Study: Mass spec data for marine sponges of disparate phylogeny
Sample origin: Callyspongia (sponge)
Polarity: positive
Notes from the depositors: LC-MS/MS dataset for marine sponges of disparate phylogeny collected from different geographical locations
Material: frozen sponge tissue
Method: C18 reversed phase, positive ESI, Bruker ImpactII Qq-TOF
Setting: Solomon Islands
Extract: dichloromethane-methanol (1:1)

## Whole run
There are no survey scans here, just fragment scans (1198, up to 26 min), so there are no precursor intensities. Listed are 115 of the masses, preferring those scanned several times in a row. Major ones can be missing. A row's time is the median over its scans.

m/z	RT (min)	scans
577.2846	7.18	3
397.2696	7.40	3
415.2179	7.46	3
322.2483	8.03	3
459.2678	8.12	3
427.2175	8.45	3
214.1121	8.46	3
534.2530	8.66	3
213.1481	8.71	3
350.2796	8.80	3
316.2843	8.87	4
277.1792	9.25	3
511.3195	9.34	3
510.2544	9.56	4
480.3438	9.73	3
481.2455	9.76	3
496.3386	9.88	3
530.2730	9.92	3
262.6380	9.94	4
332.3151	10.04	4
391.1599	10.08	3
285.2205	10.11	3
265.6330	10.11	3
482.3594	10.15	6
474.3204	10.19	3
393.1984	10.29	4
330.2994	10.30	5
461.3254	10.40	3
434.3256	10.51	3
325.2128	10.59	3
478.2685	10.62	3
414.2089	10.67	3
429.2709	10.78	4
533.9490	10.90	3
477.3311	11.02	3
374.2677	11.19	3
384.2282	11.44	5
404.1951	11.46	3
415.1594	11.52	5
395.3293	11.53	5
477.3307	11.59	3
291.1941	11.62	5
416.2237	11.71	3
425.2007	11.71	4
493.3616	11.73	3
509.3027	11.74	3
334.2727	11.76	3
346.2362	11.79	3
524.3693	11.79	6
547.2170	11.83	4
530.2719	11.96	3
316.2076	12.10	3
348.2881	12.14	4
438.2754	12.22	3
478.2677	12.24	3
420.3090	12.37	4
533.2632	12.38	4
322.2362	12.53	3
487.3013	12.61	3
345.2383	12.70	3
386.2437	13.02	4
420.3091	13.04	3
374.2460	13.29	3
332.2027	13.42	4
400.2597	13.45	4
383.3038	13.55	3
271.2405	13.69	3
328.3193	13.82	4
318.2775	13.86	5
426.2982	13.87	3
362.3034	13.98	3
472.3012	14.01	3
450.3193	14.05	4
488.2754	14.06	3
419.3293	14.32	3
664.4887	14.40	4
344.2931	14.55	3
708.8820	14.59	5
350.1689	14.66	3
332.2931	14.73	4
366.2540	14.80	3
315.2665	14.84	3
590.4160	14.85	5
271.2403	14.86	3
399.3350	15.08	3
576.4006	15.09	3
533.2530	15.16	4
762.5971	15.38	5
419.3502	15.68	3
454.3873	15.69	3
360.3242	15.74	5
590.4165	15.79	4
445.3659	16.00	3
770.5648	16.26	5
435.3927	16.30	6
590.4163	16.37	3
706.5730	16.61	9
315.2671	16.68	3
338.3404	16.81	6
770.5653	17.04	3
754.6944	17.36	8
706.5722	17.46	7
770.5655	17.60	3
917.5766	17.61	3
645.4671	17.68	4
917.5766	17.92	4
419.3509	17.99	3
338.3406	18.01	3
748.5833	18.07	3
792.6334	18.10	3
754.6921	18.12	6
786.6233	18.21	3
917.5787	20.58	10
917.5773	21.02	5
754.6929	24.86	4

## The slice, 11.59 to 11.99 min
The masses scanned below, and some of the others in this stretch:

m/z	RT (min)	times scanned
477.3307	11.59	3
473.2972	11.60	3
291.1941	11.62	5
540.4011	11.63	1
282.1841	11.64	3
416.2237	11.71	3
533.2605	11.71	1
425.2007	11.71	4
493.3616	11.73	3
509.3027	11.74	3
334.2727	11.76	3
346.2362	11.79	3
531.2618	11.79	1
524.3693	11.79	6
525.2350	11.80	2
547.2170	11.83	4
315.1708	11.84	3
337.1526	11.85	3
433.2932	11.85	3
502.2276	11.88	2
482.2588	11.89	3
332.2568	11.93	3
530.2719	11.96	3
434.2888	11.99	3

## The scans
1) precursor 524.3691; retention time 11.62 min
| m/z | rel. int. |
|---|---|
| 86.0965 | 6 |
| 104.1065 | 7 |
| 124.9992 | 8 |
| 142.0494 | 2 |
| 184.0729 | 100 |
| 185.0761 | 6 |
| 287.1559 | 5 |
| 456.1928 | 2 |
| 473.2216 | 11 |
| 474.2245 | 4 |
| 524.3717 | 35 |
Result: Level 3: LPC 18:0 | C26H54NO7P | [M+H]+. The spectrum gives chain length, not branching or attachment site.
Peak formulas, by exact mass:
- 524.3717: C26H55NO7P+ (precursor)
- 184.0729: C5H15NO4P+
- 124.9992: C2H6O4P+
- 104.1065: C5H14NO+
- 86.0965: C5H12N+

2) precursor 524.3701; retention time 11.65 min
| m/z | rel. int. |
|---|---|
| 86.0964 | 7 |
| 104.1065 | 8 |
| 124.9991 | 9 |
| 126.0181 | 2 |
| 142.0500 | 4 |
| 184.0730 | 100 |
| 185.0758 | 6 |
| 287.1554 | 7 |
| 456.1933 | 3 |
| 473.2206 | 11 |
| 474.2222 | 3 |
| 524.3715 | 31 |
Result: Level 3: LPC 18:0 | C26H54NO7P | [M+H]+. Branching and the place of the chain on the backbone are not determined.
Peak formulas, by exact mass:
- 524.3715: C26H55NO7P+ (precursor)
- 184.0730: C5H15NO4P+
- 124.9991: C2H6O4P+
- 104.1065: C5H14NO+
- 86.0964: C5H12N+

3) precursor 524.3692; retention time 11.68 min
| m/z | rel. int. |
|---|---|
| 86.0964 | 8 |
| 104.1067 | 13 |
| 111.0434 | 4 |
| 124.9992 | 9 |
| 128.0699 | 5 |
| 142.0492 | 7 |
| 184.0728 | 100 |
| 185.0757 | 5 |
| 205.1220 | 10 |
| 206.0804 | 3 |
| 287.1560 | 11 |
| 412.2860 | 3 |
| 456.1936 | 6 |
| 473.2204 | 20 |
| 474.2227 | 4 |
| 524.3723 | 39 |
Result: Lipid: LPC 18:0 (C26H54NO7P, [M+H]+). Branching and the place of the chain on the backbone are not determined.
Peak formulas, by exact mass:
- 524.3723: C26H55NO7P+ (precursor)
- 205.1220: C13H17O2+
- 184.0728: C5H15NO4P+
- 142.0492: C6H8NO3+
- 128.0699: C6H10NO2+
- 124.9992: C2H6O4P+
- 104.1067: C5H14NO+
- 86.0964: C5H12N+

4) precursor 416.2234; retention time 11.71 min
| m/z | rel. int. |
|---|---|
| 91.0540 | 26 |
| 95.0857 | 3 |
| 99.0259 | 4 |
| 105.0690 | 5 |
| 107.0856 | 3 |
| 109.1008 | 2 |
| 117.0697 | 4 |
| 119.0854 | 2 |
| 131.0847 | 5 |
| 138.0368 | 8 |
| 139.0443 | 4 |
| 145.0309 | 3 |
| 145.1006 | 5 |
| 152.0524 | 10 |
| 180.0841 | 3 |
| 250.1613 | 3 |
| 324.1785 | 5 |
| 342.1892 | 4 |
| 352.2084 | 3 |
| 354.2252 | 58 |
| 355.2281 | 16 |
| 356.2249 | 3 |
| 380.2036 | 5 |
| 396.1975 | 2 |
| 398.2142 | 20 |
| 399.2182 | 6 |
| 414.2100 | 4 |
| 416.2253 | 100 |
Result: Ion C24H34NO3S+, likely [M+H]+ of C24H33NO3S; structure open.
Peak formulas, by exact mass:
- 416.2253: C24H34NO3S+ (precursor)
- 398.2142: C24H32NO2S+
- 380.2036: C24H30NOS+
- 354.2252: C23H32NS+
- 352.2084: C23H30NS+
- 342.1892: C21H28NOS+
- 324.1785: C21H26NS+
- 250.1613: C15H24NS+
- 180.0841: C10H14NS+
- 152.0524: C8H10NS+
- 145.1006: C11H13+
- 145.0309: C6H9O2S+
- 138.0368: C7H8NS+
- 131.0847: C10H11+
- 117.0697: C9H9+
- 107.0856: C8H11+
- 105.0690: C8H9+
- 99.0259: C5H7S+
- 95.0857: C7H11+
- 91.0540: C7H7+

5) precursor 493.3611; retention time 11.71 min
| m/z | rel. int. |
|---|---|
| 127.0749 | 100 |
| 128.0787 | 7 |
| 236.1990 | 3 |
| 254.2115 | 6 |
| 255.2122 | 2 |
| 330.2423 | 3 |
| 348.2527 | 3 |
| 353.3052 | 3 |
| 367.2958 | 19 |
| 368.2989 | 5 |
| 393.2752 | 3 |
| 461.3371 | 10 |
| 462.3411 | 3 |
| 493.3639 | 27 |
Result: Ion C28H49N2O5+, likely [M+H]+ of C28H48N2O5; structure open.
Peak formulas, by exact mass:
- 493.3639: C28H49N2O5+ (precursor)
- 461.3371: C27H45N2O4+
- 367.2958: C21H39N2O3+
- 254.2115: C15H28NO2+
- 127.0749: C7H11O2+

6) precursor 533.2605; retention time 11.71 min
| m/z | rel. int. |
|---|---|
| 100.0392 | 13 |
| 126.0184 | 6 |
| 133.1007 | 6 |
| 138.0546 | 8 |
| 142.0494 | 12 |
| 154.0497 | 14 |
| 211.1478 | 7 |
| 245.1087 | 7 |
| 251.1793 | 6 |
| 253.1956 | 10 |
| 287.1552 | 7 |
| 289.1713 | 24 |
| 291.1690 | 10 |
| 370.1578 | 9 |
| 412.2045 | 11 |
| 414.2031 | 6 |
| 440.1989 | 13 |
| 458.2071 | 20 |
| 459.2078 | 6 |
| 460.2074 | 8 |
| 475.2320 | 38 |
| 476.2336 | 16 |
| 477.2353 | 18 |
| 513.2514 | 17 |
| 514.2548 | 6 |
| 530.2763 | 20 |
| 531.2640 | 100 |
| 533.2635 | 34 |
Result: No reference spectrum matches. Formula: undetermined. Low-mass fragments fit 154.0497 C7H8NO3+, 142.0494 C6H8NO3+, 133.1007 C10H13+, 126.0184 C5H4NO3+, 100.0392 C4H6NO2+.

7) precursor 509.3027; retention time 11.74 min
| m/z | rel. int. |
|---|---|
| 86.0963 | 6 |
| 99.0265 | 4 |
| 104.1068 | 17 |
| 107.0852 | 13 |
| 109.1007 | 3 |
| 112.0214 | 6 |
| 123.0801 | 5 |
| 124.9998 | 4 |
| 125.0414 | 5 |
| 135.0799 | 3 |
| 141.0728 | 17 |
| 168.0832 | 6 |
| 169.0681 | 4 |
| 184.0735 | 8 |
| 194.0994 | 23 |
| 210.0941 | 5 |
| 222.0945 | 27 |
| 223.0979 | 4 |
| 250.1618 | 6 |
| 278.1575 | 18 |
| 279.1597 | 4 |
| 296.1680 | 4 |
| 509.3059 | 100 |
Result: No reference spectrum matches. Ranked ion formulas (unconfirmed): C27H45N2O5S+, score 0.27. Low-mass fragments fit 109.1007 C8H13+, 107.0852 C8H11+, 104.1068 C5H14NO+, 86.0963 C5H12N+.

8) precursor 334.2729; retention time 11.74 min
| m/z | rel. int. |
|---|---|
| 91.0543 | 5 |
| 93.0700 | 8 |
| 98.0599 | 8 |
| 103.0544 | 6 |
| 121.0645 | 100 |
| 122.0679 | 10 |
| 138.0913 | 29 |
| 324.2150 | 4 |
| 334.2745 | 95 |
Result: Tentative composition C21H36NO2+.
Peak formulas, by exact mass:
- 334.2745: C21H36NO2+ (precursor)
- 138.0913: C8H12NO+
- 121.0645: C8H9O+
- 103.0544: C8H7+
- 98.0599: C5H8NO+
- 93.0700: C7H9+
- 91.0543: C7H7+

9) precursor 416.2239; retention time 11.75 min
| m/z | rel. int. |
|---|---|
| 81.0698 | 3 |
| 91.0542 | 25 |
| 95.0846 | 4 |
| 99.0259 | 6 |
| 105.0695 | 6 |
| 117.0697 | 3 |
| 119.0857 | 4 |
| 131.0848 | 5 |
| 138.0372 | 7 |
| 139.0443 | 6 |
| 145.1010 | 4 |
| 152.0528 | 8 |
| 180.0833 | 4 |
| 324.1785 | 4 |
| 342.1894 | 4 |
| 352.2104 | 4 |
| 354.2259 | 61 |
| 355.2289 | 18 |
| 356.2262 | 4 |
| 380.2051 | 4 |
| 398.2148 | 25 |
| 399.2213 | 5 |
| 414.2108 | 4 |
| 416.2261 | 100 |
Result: Ion C24H34NO3S+, likely [M+H]+ of C24H33NO3S; structure open.
Peak formulas, by exact mass:
- 416.2261: C24H34NO3S+ (precursor)
- 398.2148: C24H32NO2S+
- 380.2051: C24H30NOS+
- 354.2259: C23H32NS+
- 342.1894: C21H28NOS+
- 324.1785: C21H26NS+
- 180.0833: C10H14NS+
- 152.0528: C8H10NS+
- 145.1010: C11H13+
- 138.0372: C7H8NS+
- 131.0848: C10H11+
- 119.0857: C9H11+
- 117.0697: C9H9+
- 105.0695: C8H9+
- 99.0259: C5H7S+
- 95.0846: C7H11+
- 91.0542: C7H7+
- 81.0698: C6H9+

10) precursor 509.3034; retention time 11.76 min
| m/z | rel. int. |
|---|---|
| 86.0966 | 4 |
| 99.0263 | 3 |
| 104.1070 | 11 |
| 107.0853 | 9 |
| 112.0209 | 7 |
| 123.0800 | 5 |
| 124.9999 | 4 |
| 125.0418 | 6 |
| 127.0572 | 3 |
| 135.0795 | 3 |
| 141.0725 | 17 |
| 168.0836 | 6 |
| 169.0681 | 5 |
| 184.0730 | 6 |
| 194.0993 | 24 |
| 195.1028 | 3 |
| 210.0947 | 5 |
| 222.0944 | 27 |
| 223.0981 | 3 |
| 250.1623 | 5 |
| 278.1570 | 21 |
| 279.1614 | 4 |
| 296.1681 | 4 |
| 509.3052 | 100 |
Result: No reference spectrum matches. Ranked ion formulas (unconfirmed): C27H45N2O5S+, score 0.14. Low-mass fragments fit 107.0853 C8H11+, 104.1070 C5H14NO+, 86.0966 C5H12N+.

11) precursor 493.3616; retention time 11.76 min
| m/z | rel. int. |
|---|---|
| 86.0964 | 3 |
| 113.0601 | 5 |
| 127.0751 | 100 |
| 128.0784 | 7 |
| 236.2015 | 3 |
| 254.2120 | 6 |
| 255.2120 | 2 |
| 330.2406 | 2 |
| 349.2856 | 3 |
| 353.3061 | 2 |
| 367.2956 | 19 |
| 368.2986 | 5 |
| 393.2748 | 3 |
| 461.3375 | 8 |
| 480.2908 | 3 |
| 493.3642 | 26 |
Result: Ion C28H49N2O5+, likely [M+H]+ of C28H48N2O5; structure open.
Peak formulas, by exact mass:
- 493.3642: C28H49N2O5+ (precursor)
- 461.3375: C27H45N2O4+
- 367.2956: C21H39N2O3+
- 254.2120: C15H28NO2+
- 127.0751: C7H11O2+
- 113.0601: C6H9O2+

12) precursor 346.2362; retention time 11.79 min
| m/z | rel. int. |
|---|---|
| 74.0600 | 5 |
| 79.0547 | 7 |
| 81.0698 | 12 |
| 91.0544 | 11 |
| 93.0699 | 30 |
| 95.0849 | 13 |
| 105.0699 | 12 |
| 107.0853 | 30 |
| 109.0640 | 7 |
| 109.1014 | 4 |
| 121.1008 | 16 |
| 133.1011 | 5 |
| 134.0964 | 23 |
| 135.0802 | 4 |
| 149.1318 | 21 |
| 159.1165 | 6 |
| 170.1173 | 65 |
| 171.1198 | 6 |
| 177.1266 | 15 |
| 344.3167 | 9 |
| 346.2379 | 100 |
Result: The ion is C21H32NO3+.
Peak formulas, by exact mass:
- 346.2379: C21H32NO3+ (precursor)
- 177.1266: C12H17O+
- 170.1173: C9H16NO2+
- 159.1165: C12H15+
- 149.1318: C11H17+
- 135.0802: C9H11O+
- 134.0964: C9H12N+
- 133.1011: C10H13+
- 121.1008: C9H13+
- 109.1014: C8H13+
- 109.0640: C7H9O+
- 107.0853: C8H11+
- 105.0699: C8H9+
- 95.0849: C7H11+
- 93.0699: C7H9+
- 91.0544: C7H7+
- 81.0698: C6H9+
- 79.0547: C6H7+
- 74.0600: C3H8NO+

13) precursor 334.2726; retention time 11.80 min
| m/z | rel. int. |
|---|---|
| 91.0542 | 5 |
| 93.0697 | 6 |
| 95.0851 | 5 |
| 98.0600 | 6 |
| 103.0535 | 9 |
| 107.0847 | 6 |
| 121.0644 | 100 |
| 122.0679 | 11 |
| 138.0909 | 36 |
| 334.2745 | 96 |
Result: Tentative composition C21H36NO2+.
Peak formulas, by exact mass:
- 334.2745: C21H36NO2+ (precursor)
- 138.0909: C8H12NO+
- 121.0644: C8H9O+
- 107.0847: C8H11+
- 103.0535: C8H7+
- 98.0600: C5H8NO+
- 95.0851: C7H11+
- 93.0697: C7H9+
- 91.0542: C7H7+

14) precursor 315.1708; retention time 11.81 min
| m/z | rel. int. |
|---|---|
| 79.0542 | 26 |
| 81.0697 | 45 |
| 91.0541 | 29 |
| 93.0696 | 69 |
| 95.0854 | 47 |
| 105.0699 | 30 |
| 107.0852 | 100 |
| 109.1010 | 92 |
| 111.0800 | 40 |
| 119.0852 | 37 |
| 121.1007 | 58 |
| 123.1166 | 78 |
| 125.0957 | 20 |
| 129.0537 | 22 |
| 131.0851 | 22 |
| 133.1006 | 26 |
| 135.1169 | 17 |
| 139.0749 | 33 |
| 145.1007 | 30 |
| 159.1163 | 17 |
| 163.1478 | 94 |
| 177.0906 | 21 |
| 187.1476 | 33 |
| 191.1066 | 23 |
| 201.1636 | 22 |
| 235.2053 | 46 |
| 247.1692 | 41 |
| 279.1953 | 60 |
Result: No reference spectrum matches. Formula: undetermined. Precursor loses HCl to 279.1953, HPO3 to 235.2053. Low-mass fragments fit 163.1478 C12H19+, 159.1163 C12H15+, 145.1007 C11H13+, 135.1169 C10H15+, 133.1006 C10H13+, 131.0851 C10H11+, 123.1166 C9H15+, 121.1007 C9H13+, 119.0852 C9H11+, 109.1010 C8H13+, 107.0852 C8H11+, 105.0699 C8H9+, 95.0854 C7H11+, 93.0696 C7H9+, 91.0541 C7H7+, 81.0697 C6H9+, 79.0542 C6H7+.

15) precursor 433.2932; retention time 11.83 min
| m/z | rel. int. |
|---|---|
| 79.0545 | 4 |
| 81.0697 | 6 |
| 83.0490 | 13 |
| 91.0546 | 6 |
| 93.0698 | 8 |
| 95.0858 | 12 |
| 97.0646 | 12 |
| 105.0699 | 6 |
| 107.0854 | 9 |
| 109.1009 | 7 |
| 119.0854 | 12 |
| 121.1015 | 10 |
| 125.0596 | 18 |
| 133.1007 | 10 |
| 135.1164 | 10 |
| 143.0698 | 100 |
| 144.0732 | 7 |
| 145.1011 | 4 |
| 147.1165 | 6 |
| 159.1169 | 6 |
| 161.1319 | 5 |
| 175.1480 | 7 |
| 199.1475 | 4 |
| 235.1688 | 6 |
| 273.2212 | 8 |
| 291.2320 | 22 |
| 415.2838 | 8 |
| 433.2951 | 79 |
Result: The ion is C26H41O5+.
Peak formulas, by exact mass:
- 433.2951: C26H41O5+ (precursor)
- 415.2838: C26H39O4+
- 291.2320: C19H31O2+
- 273.2212: C19H29O+
- 235.1688: C15H23O2+
- 199.1475: C15H19+
- 175.1480: C13H19+
- 161.1319: C12H17+
- 159.1169: C12H15+
- 147.1165: C11H15+
- 145.1011: C11H13+
- 143.0698: C7H11O3+
- 135.1164: C10H15+
- 133.1007: C10H13+
- 125.0596: C7H9O2+
- 121.1015: C9H13+
- 119.0854: C9H11+
- 109.1009: C8H13+
- 107.0854: C8H11+
- 105.0699: C8H9+
- 97.0646: C6H9O+
- 95.0858: C7H11+
- 93.0698: C7H9+
- 91.0546: C7H7+
- 83.0490: C5H7O+
- 81.0697: C6H9+
- 79.0545: C6H7+

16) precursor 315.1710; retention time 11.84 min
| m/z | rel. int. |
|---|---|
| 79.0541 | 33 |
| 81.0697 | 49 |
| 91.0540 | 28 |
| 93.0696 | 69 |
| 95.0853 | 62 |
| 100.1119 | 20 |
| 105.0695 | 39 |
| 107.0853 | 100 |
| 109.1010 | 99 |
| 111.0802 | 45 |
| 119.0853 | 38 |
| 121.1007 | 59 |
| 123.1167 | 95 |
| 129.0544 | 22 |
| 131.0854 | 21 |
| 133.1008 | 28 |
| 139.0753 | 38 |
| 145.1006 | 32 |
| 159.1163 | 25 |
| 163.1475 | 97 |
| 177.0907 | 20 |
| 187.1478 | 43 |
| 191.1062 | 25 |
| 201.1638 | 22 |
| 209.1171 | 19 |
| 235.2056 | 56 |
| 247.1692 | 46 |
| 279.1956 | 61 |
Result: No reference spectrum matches. Formula: undetermined. Precursor loses HCl to 279.1956, HPO3 to 235.2056. Low-mass fragments fit 163.1475 C12H19+, 159.1163 C12H15+, 145.1006 C11H13+, 133.1008 C10H13+, 131.0854 C10H11+, 129.0544 C6H9O3+, 123.1167 C9H15+, 121.1007 C9H13+, 119.0853 C9H11+, 109.1010 C8H13+, 107.0853 C8H11+, 105.0695 C8H9+, 100.1119 C6H14N+, 95.0853 C7H11+, 93.0696 C7H9+, 91.0540 C7H7+, 81.0697 C6H9+, 79.0541 C6H7+.

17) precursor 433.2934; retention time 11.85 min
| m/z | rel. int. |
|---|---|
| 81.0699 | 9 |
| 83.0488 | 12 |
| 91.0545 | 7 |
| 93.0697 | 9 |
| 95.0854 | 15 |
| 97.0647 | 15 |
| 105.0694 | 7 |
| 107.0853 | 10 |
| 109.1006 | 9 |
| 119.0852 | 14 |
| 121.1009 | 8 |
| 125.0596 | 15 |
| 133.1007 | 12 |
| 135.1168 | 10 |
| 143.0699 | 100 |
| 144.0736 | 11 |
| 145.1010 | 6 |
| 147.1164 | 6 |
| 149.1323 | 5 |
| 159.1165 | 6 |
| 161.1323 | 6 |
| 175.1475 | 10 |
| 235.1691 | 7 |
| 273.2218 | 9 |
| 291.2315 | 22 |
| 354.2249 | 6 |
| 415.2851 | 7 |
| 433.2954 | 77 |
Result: The ion is C26H41O5+.
Peak formulas, by exact mass:
- 433.2954: C26H41O5+ (precursor)
- 415.2851: C26H39O4+
- 291.2315: C19H31O2+
- 273.2218: C19H29O+
- 235.1691: C15H23O2+
- 175.1475: C13H19+
- 161.1323: C12H17+
- 159.1165: C12H15+
- 149.1323: C11H17+
- 147.1164: C11H15+
- 145.1010: C11H13+
- 143.0699: C7H11O3+
- 135.1168: C10H15+
- 133.1007: C10H13+
- 125.0596: C7H9O2+
- 121.1009: C9H13+
- 119.0852: C9H11+
- 109.1006: C8H13+
- 107.0853: C8H11+
- 105.0694: C8H9+
- 97.0647: C6H9O+
- 95.0854: C7H11+
- 93.0697: C7H9+
- 91.0545: C7H7+
- 83.0488: C5H7O+
- 81.0699: C6H9+

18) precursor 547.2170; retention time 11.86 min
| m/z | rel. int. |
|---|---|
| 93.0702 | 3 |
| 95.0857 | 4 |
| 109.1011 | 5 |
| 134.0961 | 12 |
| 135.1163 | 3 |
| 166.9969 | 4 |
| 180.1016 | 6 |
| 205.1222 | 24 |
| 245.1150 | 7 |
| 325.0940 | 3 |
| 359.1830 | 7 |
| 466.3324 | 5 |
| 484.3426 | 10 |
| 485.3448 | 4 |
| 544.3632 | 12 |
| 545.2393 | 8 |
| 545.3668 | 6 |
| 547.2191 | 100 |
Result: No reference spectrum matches. Formula: undetermined. Low-mass fragments fit 135.1163 C10H15+, 134.0961 C9H12N+, 109.1011 C8H13+, 95.0857 C7H11+, 93.0702 C7H9+.

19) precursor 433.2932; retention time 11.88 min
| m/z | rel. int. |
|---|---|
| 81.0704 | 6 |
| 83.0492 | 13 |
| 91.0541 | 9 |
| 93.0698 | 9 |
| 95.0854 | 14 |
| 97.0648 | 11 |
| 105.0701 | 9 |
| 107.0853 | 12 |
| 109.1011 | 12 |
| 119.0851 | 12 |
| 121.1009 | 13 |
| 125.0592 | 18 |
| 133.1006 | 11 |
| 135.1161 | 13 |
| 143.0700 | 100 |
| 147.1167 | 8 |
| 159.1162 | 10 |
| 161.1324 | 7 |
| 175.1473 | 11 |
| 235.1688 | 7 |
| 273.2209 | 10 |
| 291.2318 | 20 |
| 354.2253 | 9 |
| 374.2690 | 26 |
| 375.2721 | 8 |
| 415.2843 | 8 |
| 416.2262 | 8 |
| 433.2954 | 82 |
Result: The ion is C26H41O5+.
Peak formulas, by exact mass:
- 433.2954: C26H41O5+ (precursor)
- 415.2843: C26H39O4+
- 291.2318: C19H31O2+
- 273.2209: C19H29O+
- 235.1688: C15H23O2+
- 175.1473: C13H19+
- 161.1324: C12H17+
- 159.1162: C12H15+
- 147.1167: C11H15+
- 143.0700: C7H11O3+
- 135.1161: C10H15+
- 133.1006: C10H13+
- 125.0592: C7H9O2+
- 121.1009: C9H13+
- 119.0851: C9H11+
- 109.1011: C8H13+
- 107.0853: C8H11+
- 105.0701: C8H9+
- 97.0648: C6H9O+
- 95.0854: C7H11+
- 93.0698: C7H9+
- 91.0541: C7H7+
- 83.0492: C5H7O+
- 81.0704: C6H9+

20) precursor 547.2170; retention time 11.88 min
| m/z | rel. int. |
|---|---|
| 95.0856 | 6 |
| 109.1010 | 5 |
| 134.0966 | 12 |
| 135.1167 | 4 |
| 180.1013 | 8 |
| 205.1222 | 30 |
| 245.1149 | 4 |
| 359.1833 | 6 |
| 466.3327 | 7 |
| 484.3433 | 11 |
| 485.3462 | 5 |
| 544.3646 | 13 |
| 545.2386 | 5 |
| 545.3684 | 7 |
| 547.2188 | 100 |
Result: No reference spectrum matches. Formula: undetermined. Low-mass fragments fit 135.1167 C10H15+, 134.0966 C9H12N+, 109.1010 C8H13+, 95.0856 C7H11+.

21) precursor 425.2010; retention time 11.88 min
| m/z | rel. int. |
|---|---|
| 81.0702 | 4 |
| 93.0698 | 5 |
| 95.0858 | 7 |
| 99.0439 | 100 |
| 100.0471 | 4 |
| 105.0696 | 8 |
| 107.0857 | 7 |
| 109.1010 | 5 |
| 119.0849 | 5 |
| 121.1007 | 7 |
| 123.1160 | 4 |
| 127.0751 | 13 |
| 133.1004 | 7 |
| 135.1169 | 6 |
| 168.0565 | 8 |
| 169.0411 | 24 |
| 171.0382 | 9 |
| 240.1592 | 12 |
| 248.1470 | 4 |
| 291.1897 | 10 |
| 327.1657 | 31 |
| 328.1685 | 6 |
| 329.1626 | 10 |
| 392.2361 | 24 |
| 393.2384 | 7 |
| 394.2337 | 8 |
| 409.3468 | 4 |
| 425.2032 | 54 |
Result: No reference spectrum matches. Formula: undetermined. Low-mass fragments fit 135.1169 C10H15+, 133.1004 C10H13+, 121.1007 C9H13+, 109.1010 C8H13+, 107.0857 C8H11+, 105.0696 C8H9+, 99.0439 C5H7O2+, 95.0858 C7H11+, 93.0698 C7H9+.

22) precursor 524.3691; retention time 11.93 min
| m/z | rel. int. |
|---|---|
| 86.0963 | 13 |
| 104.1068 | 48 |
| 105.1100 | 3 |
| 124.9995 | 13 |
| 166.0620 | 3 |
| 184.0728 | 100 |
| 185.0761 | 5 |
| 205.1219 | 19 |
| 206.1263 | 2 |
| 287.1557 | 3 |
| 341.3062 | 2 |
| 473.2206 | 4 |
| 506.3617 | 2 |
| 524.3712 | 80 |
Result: Lipid: LPC 18:0 (C26H54NO7P, [M+H]+). The spectrum gives chain length, not branching or attachment site.
Peak formulas, by exact mass:
- 524.3712: C26H55NO7P+ (precursor)
- 205.1219: C13H17O2+
- 184.0728: C5H15NO4P+
- 124.9995: C2H6O4P+
- 104.1068: C5H14NO+
- 86.0963: C5H12N+

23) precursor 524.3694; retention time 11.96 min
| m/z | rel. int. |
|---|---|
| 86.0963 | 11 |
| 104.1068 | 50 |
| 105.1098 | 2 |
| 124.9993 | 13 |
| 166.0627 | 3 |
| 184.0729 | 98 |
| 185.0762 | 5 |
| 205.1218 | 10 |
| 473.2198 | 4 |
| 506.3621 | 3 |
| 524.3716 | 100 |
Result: Fragments are those of a lysophosphatidylcholine. Mass fits LPC 18:0, C26H54NO7P, as [M+H]+.
Peak formulas, by exact mass:
- 524.3716: C26H55NO7P+ (precursor)
- 205.1218: C13H17O2+
- 184.0729: C5H15NO4P+
- 124.9993: C2H6O4P+
- 104.1068: C5H14NO+
- 86.0963: C5H12N+

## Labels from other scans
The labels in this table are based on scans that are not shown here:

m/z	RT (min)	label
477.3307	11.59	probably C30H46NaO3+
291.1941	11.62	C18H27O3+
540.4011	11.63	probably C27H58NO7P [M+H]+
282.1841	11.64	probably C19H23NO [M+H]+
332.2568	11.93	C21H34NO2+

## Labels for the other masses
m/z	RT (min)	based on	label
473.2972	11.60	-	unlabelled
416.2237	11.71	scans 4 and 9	probably C24H33NO3S [M+H]+
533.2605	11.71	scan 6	unlabelled
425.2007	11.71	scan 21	unlabelled
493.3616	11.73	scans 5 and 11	probably C28H48N2O5 [M+H]+
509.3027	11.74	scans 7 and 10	unlabelled
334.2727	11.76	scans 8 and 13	tentatively C21H36NO2+
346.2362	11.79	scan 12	C21H32NO3+
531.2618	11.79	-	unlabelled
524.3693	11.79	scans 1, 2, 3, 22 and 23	LPC 18:0, C26H54NO7P [M+H]+
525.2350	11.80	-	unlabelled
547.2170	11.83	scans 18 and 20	unlabelled
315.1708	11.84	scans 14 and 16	unlabelled
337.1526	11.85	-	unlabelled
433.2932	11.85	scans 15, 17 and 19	C26H41O5+
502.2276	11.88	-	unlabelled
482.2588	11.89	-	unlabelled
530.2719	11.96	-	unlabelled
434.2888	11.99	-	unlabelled